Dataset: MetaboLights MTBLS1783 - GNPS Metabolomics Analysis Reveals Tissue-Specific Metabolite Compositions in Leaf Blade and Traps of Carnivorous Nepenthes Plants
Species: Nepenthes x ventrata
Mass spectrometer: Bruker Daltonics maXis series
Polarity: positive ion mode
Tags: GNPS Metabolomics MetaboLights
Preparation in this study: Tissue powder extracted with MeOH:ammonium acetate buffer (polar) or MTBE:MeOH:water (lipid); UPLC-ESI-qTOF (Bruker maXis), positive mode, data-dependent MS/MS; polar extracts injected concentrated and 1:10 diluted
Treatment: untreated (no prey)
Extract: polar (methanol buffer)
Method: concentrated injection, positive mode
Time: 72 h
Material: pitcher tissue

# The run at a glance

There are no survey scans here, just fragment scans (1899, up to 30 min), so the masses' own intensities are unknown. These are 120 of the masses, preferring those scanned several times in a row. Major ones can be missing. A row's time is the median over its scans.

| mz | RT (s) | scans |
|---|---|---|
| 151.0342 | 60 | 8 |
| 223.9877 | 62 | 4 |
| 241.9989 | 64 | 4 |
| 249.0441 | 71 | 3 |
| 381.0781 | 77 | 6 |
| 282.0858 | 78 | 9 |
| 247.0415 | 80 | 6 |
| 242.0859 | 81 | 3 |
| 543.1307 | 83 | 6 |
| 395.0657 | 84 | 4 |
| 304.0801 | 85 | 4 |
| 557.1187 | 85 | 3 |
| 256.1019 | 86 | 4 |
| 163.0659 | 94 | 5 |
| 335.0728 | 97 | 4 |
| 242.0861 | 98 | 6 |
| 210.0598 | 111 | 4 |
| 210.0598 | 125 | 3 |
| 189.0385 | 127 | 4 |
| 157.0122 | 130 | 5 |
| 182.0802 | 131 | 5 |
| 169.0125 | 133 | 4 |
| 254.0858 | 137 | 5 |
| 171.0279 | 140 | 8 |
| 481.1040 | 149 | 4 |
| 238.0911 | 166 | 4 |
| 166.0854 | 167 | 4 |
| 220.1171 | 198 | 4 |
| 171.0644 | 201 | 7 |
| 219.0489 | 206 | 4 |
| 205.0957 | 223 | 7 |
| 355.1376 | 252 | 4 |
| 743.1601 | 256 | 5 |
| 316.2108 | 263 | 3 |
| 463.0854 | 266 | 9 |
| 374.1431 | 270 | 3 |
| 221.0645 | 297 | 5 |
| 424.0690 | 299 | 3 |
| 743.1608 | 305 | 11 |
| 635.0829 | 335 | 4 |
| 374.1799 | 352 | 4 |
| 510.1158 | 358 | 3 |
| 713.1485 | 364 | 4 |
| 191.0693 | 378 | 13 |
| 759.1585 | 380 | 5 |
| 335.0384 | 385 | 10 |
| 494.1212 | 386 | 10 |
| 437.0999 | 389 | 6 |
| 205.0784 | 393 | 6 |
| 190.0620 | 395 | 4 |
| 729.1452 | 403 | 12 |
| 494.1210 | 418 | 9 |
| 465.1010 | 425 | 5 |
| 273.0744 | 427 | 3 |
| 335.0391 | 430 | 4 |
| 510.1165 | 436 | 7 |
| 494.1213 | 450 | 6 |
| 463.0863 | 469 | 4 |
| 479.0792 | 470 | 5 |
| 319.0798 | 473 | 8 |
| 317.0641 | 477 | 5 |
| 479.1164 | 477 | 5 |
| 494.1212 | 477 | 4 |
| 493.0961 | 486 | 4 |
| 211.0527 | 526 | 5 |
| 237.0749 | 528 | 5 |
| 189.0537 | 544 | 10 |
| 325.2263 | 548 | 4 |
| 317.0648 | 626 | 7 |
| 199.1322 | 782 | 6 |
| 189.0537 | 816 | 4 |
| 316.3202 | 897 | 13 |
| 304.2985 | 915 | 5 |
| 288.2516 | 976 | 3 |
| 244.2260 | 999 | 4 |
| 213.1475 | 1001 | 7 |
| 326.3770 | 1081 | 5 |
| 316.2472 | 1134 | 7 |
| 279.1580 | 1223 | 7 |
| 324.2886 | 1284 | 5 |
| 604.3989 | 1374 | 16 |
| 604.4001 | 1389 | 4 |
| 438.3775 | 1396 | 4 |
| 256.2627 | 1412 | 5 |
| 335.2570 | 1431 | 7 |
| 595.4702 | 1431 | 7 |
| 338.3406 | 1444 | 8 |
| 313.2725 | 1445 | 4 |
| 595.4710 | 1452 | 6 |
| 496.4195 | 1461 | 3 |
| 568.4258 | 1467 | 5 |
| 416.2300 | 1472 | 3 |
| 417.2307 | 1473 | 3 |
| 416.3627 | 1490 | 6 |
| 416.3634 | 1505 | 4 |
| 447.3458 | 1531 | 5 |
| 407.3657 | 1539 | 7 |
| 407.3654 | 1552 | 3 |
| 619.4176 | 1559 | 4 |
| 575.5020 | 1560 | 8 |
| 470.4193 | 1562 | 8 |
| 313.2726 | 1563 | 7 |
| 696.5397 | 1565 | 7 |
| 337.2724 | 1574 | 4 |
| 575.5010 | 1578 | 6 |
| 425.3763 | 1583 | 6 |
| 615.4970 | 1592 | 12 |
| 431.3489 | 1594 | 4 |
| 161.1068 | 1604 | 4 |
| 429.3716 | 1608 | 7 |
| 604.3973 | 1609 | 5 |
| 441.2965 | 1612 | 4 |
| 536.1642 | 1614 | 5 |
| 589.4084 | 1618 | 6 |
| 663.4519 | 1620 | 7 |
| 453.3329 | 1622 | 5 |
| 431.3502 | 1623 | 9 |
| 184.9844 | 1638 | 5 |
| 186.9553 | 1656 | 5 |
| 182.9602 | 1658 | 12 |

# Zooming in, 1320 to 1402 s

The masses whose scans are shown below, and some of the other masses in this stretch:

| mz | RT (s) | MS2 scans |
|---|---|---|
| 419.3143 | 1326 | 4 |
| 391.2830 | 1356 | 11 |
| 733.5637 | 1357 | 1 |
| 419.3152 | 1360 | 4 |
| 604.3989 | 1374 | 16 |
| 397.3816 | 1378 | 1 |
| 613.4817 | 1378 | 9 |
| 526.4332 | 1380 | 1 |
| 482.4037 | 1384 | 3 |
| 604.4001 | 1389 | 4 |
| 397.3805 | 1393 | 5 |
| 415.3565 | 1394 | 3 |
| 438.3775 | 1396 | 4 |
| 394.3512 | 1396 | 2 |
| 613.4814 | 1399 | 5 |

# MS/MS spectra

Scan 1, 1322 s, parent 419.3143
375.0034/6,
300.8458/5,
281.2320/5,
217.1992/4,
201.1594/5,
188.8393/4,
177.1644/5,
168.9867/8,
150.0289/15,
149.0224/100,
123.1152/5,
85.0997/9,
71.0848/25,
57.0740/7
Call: C26H43O4+; most likely C26H42O4 as [M+H]+. No structure assigned. Likely class: Benzene and substituted derivatives. A better scan would help confirm this.
Peaks: m/z 149.0224 C8H5O3+ | m/z 71.0848 C5H11+
Chance of each structure for C26H42O4 [M+H]+: 0.17 Diisononyl phthalate, CC(C)CCCCCCOC(=O)c1ccccc1C(=O)OCCCCCCC(C)C | 0.04 Octyl decyl phthalate, CCCCCCCCCCOC(=O)c1ccccc1C(=O)OCCCCCCCC | 0.04 bis(4,6-dimethylheptyl) benzene-1,2-dicarboxylate, CC(C)CC(C)CCCOC(=O)c1ccccc1C(=O)OCCCC(C)CC(C)C | 0.03 CCCCC(C)CCCOC(=O)c1ccccc1C(=O)OCCCCCCC(C)C | 0.72 other

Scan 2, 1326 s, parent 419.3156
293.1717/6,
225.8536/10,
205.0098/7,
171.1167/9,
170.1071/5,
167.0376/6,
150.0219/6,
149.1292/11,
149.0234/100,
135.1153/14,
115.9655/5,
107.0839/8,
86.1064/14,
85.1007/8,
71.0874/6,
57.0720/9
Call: Composition C26H43O4+; not identified further. Likely class: Benzene and substituted derivatives.
Peaks: m/z 171.1167 C13H15+ | m/z 149.0234 C8H5O3+ | m/z 85.1007 C6H13+
Chance of each structure for C26H42O4 [M+H]+: 0.13 Diisononyl phthalate, CC(C)CCCCCCOC(=O)c1ccccc1C(=O)OCCCCCCC(C)C | 0.06 Maxacalcitol, C=C1C(=CC=C2CCCC3(C)C2CCC3C(C)OCCC(C)(C)O)CC(O)CC1O | 0.04 Octyl decyl phthalate, CCCCCCCCCCOC(=O)c1ccccc1C(=O)OCCCCCCCC | 0.77 other

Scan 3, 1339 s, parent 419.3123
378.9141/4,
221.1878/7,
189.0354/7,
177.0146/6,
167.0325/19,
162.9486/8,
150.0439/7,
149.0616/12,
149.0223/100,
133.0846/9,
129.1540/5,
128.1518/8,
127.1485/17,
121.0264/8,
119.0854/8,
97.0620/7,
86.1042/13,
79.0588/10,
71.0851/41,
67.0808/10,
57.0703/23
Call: Composition C26H43O4+; not identified further. Likely class: Benzene and substituted derivatives.
Peaks: m/z 167.0325 C8H7O4+ | m/z 149.0223 C8H5O3+ | m/z 127.1485 C9H19+ | m/z 119.0854 C9H11+ | m/z 71.0851 C5H11+ | m/z 57.0703 C4H9+
Chance of each structure for C26H42O4 [M+H]+: 0.08 bis(4,5,5-trimethylhexyl) benzene-1,2-dicarboxylate, CC(CCCOC(=O)c1ccccc1C(=O)OCCCC(C)C(C)(C)C)C(C)(C)C | 0.07 1-O-dodecyl 2-O-hexan-3-yl benzene-1,2-dicarboxylate, CCCCCCCCCCCCOC(=O)c1ccccc1C(=O)OC(CC)CCC | 0.06 Diisononyl phthalate, CC(C)CCCCCCOC(=O)c1ccccc1C(=O)OCCCCCCC(C)C | 0.05 bis(3,4,4-trimethylhexyl) benzene-1,2-dicarboxylate, CCC(C)(C)C(C)CCOC(=O)c1ccccc1C(=O)OCCC(C)C(C)(C)CC | 0.04 bis(4,6-dimethylheptyl) benzene-1,2-dicarboxylate, CC(C)CC(C)CCCOC(=O)c1ccccc1C(=O)OCCCC(C)CC(C)C | 0.70 other

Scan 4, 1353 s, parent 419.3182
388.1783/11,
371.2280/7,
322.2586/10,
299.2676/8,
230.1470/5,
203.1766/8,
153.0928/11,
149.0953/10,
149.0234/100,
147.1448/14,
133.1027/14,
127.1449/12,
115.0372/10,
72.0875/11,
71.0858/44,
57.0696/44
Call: By mass alone: 71.0858 C5H11+, 57.0696 C4H9+. Ranked ion formulas (unconfirmed): C23H47O4S+ 0.10.

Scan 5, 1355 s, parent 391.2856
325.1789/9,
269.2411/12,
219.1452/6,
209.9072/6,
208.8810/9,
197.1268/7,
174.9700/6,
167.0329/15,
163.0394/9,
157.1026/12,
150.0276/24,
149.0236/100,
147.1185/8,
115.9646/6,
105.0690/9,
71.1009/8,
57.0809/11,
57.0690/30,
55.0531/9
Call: By mass alone: 105.0690 C8H9+, 57.0690 C4H9+. Ranked ion formulas (unconfirmed): C21H43O4S+ 0.14.

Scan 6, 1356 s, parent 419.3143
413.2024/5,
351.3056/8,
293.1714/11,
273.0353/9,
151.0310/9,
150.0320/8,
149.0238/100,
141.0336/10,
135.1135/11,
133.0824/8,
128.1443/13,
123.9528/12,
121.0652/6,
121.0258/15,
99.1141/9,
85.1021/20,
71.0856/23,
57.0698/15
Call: C26H43O4+; most likely C26H42O4 as [M+H]+. No structure assigned. Likely class: Benzene and substituted derivatives.
Peaks: m/z 149.0238 C8H5O3+ | m/z 121.0652 C8H9O+ | m/z 71.0856 C5H11+ | m/z 57.0698 C4H9+
Chance of each structure for C26H42O4 [M+H]+: 0.13 Diisononyl phthalate, CC(C)CCCCCCOC(=O)c1ccccc1C(=O)OCCCCCCC(C)C | 0.04 Octyl decyl phthalate, CCCCCCCCCCOC(=O)c1ccccc1C(=O)OCCCCCCCC | 0.03 Dinonyl phthalate, CCCCCCCCCOC(=O)c1ccccc1C(=O)OCCCCCCCCC | 0.80 other

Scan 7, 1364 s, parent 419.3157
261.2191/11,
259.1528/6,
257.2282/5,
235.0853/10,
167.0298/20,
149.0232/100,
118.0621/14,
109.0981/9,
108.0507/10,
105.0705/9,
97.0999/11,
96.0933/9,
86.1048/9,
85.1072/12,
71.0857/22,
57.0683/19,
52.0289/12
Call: Ion formula probably C26H43O4+. Likely class: Benzene and substituted derivatives.
Peaks: m/z 261.2191 C18H29O+ | m/z 149.0232 C8H5O3+ | m/z 105.0705 C8H9+ | m/z 71.0857 C5H11+

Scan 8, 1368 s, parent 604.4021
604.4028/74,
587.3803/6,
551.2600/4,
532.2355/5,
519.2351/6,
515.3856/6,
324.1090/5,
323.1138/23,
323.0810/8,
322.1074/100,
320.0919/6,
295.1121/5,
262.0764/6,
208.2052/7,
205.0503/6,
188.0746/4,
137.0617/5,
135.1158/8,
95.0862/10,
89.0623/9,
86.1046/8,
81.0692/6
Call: By mass alone: 135.1158 C10H15+, 81.0692 C6H9+.

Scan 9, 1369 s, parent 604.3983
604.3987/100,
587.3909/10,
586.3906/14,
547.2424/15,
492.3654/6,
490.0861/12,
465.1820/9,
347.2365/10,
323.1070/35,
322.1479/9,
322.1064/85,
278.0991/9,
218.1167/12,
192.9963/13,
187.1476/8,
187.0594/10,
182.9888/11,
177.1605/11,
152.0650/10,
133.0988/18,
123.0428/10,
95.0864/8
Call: Mass differences fit H2O to 586.3906. Ranked ion formulas (unconfirmed): C29H59NNaO10+ 0.24.

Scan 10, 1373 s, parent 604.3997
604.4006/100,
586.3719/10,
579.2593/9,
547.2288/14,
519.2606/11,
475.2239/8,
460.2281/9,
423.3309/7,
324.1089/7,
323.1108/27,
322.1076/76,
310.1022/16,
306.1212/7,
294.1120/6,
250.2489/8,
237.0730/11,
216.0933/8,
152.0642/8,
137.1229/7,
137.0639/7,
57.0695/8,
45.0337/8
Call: By mass alone: 57.0695 C4H9+, 45.0337 C2H5O+.

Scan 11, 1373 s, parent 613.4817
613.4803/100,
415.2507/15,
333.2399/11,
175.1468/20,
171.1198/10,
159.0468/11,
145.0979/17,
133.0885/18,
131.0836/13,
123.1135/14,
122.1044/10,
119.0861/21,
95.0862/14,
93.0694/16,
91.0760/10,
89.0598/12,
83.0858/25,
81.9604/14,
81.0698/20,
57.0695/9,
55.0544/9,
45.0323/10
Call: Ion formula probably C39H65O5+.

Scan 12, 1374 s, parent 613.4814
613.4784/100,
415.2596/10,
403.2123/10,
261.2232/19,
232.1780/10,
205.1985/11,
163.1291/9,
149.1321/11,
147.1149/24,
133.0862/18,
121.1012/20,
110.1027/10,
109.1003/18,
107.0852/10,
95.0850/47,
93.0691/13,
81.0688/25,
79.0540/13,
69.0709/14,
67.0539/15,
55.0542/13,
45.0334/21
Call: Ion formula probably C39H65O5+.

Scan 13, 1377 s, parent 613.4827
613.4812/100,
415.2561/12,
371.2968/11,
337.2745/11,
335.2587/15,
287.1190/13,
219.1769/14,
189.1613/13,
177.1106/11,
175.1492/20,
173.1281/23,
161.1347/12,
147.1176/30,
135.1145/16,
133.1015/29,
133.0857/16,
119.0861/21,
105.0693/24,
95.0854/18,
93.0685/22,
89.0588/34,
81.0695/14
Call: Composition C39H65O5+; not identified further. A better scan would help confirm this.

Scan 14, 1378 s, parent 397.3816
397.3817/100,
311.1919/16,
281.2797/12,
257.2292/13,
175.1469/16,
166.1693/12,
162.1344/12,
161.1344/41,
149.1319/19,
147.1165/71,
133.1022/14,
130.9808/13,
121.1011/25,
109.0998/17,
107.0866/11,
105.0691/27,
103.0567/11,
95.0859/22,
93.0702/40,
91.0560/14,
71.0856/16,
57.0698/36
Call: Composition C29H49+; not identified further.

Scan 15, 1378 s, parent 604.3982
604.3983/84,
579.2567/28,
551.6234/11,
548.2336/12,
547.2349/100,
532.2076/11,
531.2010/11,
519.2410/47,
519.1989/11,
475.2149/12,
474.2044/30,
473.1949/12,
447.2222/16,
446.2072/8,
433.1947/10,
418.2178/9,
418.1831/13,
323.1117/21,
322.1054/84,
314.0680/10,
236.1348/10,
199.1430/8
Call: No confident match or formula.

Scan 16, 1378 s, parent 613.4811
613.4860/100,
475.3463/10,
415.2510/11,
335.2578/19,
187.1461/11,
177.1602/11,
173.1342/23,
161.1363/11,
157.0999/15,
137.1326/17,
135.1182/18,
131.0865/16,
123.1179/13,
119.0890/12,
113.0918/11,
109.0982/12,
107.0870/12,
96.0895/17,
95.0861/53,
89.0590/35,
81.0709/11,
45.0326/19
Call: By mass alone: 157.0999 C12H13+, 137.1326 C10H17+, 95.0861 C7H11+, 89.0590 C4H9O2+, 45.0326 C2H5O+. Commonly read as 89.0590 (polyethylene glycol unit), though other structures fit.

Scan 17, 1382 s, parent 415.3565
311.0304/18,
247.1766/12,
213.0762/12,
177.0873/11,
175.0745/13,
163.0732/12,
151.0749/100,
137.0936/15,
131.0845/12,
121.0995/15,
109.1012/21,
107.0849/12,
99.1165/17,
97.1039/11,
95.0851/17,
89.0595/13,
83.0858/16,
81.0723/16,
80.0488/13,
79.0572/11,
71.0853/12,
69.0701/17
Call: Ion formula probably C28H47O2+. A better scan would help confirm this.
Peaks: m/z 175.0745 C11H11O2+ | m/z 151.0749 C9H11O2+ | m/z 131.0845 C10H11+ | m/z 109.1012 C8H13+ | m/z 107.0849 C8H11+ | m/z 99.1165 C7H15+ | m/z 95.0851 C7H11+ | m/z 83.0858 C6H11+ | m/z 71.0853 C5H11+ | m/z 69.0701 C5H9+
Chance of each structure for C28H46O2 [M+H]+: 0.10 CC(=CCCC1(C)CCc2cc(O)c(C)c(C)c2O1)CCCC(C)CCCC(C)C | 0.10 dehydro-gamma-tocopherol, Cc1c(O)cc2c(c1C)OC(C)(CCCC(C)CCCC(C)CCCC(C)C)C=C2 | 0.07 CC(C)=CCCC(C)CCCC(C)CCCC1(C)CCc2cc(O)c(C)c(C)c2O1 | 0.05 CC(=CCCC1(C)CCc2c(C)c(O)cc(C)c2O1)CCCC(C)CCCC(C)C | 0.04 CC(=CCCC(C)CCCC1(C)CCc2c(C)c(O)cc(C)c2O1)CCCC(C)C | 0.64 other

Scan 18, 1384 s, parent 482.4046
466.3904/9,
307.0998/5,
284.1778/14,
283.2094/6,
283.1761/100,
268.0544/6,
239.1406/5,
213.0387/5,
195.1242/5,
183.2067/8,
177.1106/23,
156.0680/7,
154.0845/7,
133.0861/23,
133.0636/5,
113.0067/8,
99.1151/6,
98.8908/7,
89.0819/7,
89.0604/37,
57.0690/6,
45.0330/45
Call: C25H56NO7+; most likely C25H52O7 as [M+NH4]+. No structure assigned. A better scan would help confirm this.
Peaks: m/z 133.0636 C9H9O+ | m/z 57.0690 C4H9+ | m/z 45.0330 C2H5O+
Chance of each structure for C25H52O7 [M+NH4]+: 0.25 CCCCCCCCCCCCCOCCOCCOCCOCCOCCOCCO | 0.05 CCCCCCCCCCCC(C)OCCOCCOCCOCCOCCOCCO (in silico) | 0.70 other

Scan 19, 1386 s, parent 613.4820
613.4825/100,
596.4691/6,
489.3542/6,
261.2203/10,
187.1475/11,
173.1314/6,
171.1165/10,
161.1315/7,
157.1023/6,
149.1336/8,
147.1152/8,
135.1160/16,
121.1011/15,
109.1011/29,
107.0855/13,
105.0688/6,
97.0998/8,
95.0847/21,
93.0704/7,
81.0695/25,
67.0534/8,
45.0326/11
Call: Ion formula probably C39H65O5+.
Peaks: m/z 613.4825 C39H65O5+ (precursor) | m/z 489.3542 C30H49O5+ | m/z 261.2203 C18H29O+ | m/z 187.1475 C14H19+ | m/z 173.1314 C13H17+ | m/z 171.1165 C13H15+ | m/z 161.1315 C12H17+ | m/z 135.1160 C10H15+ | m/z 121.1011 C9H13+ | m/z 109.1011 C8H13+ | m/z 107.0855 C8H11+ | m/z 105.0688 C8H9+ | m/z 95.0847 C7H11+ | m/z 93.0704 C7H9+ | m/z 81.0695 C6H9+ | m/z 67.0534 C5H7+ | m/z 45.0326 C2H5O+

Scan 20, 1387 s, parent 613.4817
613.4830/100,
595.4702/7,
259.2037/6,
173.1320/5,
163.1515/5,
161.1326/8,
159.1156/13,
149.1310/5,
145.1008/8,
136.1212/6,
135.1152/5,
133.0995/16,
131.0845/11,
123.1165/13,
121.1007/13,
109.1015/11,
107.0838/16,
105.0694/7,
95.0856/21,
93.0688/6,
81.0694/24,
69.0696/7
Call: C39H65O5+; most likely C39H64O5 as [M+H]+. No structure assigned.
Peaks: m/z 613.4830 C39H65O5+ (precursor) | m/z 595.4702 C39H63O4+ (H2O lost) | m/z 259.2037 C18H27O+ | m/z 173.1320 C13H17+ | m/z 161.1326 C12H17+ | m/z 159.1156 C12H15+ | m/z 145.1008 C11H13+ | m/z 131.0845 C10H11+ | m/z 123.1165 C9H15+ | m/z 121.1007 C9H13+ | m/z 109.1015 C8H13+ | m/z 105.0694 C8H9+ | m/z 95.0856 C7H11+ | m/z 93.0688 C7H9+ | m/z 81.0694 C6H9+ | m/z 69.0696 C5H9+

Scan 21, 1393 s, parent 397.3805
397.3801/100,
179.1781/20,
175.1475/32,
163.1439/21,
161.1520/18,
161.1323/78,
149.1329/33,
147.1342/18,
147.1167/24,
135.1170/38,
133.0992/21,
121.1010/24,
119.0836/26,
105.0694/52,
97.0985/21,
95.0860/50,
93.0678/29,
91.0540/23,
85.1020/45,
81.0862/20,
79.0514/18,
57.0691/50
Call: Composition C29H49+; not identified further. Likely class: Steroids and steroid derivatives.
Peaks: m/z 397.3801 C29H49+ (precursor) | m/z 179.1781 C13H23+ | m/z 175.1475 C13H19+ | m/z 161.1323 C12H17+ | m/z 149.1329 C11H17+ | m/z 147.1167 C11H15+ | m/z 135.1170 C10H15+ | m/z 121.1010 C9H13+ | m/z 105.0694 C8H9+ | m/z 95.0860 C7H11+ | m/z 91.0540 C7H7+ | m/z 57.0691 C4H9+
Chance of each structure for C29H48 [M+H]+: 0.09 CC(C)CCCC(C)C1CCC2C3CCC4=CC5(CC5)CCC4(C)C3CCC12C | 0.07 CC1CCC2(C)C(=CCC3C2CCC2(C)C(C(C)C=CC(C)C(C)C)CCC32)C1 | 0.06 CC(C)C(C)C=CCC(C)C1CCC2C3CC=C4CCCCC4(C)C3CCC12C | 0.06 CCC(CCC(C)C1CCC2C3CC=C4C=CCCC4(C)C3CCC12C)C(C)C | 0.72 other

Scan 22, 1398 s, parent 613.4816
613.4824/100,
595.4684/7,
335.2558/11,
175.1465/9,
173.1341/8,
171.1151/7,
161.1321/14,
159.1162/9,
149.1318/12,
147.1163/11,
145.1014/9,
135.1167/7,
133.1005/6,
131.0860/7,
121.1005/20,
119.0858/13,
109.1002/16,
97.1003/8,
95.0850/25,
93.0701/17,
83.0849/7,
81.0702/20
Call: C39H65O5+; most likely C39H64O5 as [M+H]+. No structure assigned. Likely class: Glycerolipids.
Peaks: m/z 613.4824 C39H65O5+ (precursor) | m/z 595.4684 C39H63O4+ (H2O lost) | m/z 335.2558 C21H35O3+ | m/z 161.1321 C12H17+ | m/z 159.1162 C12H15+ | m/z 149.1318 C11H17+ | m/z 147.1163 C11H15+ | m/z 145.1014 C11H13+ | m/z 135.1167 C10H15+ | m/z 133.1005 C10H13+ | m/z 131.0860 C10H11+ | m/z 121.1005 C9H13+ | m/z 119.0858 C9H11+ | m/z 109.1002 C8H13+ | m/z 97.1003 C7H13+ | m/z 95.0850 C7H11+ | m/z 93.0701 C7H9+ | m/z 83.0849 C6H11+ | m/z 81.0702 C6H9+

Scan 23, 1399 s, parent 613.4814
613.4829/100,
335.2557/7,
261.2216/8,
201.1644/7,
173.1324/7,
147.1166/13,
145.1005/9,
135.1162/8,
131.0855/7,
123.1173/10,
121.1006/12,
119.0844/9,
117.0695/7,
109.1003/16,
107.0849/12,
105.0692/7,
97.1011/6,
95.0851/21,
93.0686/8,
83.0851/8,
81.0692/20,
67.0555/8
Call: C39H65O5+; most likely C39H64O5 as [M+H]+. No structure assigned. Likely class: Glycerolipids.
Peaks: m/z 613.4829 C39H65O5+ (precursor) | m/z 335.2557 C21H35O3+ | m/z 261.2216 C18H29O+ | m/z 173.1324 C13H17+ | m/z 147.1166 C11H15+ | m/z 145.1005 C11H13+ | m/z 135.1162 C10H15+ | m/z 131.0855 C10H11+ | m/z 123.1173 C9H15+ | m/z 121.1006 C9H13+ | m/z 119.0844 C9H11+ | m/z 117.0695 C9H9+ | m/z 109.1003 C8H13+ | m/z 107.0849 C8H11+ | m/z 105.0692 C8H9+ | m/z 97.1011 C7H13+ | m/z 95.0851 C7H11+ | m/z 83.0851 C6H11+ | m/z 81.0692 C6H9+

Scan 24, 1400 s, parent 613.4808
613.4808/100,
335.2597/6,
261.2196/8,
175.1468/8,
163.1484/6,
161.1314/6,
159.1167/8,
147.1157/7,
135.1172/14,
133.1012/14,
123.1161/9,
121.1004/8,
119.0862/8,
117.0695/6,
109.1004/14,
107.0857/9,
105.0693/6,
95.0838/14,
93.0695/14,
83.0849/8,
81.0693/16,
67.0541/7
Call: C39H65O5+; most likely C39H64O5 as [M+H]+. No structure assigned. Likely class: Glycerolipids.
Peaks: m/z 613.4808 C39H65O5+ (precursor) | m/z 261.2196 C18H29O+ | m/z 175.1468 C13H19+ | m/z 163.1484 C12H19+ | m/z 161.1314 C12H17+ | m/z 159.1167 C12H15+ | m/z 147.1157 C11H15+ | m/z 135.1172 C10H15+ | m/z 133.1012 C10H13+ | m/z 123.1161 C9H15+ | m/z 121.1004 C9H13+ | m/z 117.0695 C9H9+ | m/z 109.1004 C8H13+ | m/z 107.0857 C8H11+ | m/z 105.0693 C8H9+ | m/z 93.0695 C7H9+ | m/z 83.0849 C6H11+ | m/z 81.0693 C6H9+ | m/z 67.0541 C5H7+

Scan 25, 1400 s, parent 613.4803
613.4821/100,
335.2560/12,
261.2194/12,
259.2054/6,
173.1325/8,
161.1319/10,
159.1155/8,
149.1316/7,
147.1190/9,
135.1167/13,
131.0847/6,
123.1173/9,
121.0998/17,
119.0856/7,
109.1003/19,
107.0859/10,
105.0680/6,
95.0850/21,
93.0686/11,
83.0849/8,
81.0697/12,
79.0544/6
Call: C39H65O5+; most likely C39H64O5 as [M+H]+. No structure assigned. Likely class: Glycerolipids.
Peaks: m/z 613.4821 C39H65O5+ (precursor) | m/z 335.2560 C21H35O3+ | m/z 261.2194 C18H29O+ | m/z 259.2054 C18H27O+ | m/z 173.1325 C13H17+ | m/z 161.1319 C12H17+ | m/z 159.1155 C12H15+ | m/z 149.1316 C11H17+ | m/z 135.1167 C10H15+ | m/z 131.0847 C10H11+ | m/z 123.1173 C9H15+ | m/z 119.0856 C9H11+ | m/z 109.1003 C8H13+ | m/z 107.0859 C8H11+ | m/z 95.0850 C7H11+ | m/z 83.0849 C6H11+ | m/z 81.0697 C6H9+ | m/z 79.0544 C6H7+

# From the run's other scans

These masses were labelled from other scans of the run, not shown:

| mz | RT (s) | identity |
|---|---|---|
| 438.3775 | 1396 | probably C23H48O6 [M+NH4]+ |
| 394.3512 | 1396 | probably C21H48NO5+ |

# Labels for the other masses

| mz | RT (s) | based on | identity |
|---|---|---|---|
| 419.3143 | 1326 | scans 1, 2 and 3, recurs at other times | probably C26H42O4 [M+H]+ (perhaps background, or a peak's tail) |
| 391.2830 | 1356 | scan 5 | unassigned |
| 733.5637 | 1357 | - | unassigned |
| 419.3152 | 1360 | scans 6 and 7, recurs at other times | probably C26H42O4 [M+H]+ (perhaps background, or a peak's tail) |
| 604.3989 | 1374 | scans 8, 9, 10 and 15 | unassigned |
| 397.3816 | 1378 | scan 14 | probably C29H49+ |
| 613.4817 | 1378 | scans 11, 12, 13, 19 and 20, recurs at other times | probably C39H64O5 [M+H]+ (perhaps background, or a peak's tail) |
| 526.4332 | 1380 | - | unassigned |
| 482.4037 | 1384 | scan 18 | probably C25H52O7 [M+NH4]+ |
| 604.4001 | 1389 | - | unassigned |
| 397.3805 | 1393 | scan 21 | C29H49+ |
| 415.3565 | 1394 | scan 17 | tentatively C28H47O2+ |
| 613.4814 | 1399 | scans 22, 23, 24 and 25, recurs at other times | probably C39H64O5 [M+H]+ (perhaps background, or a peak's tail) |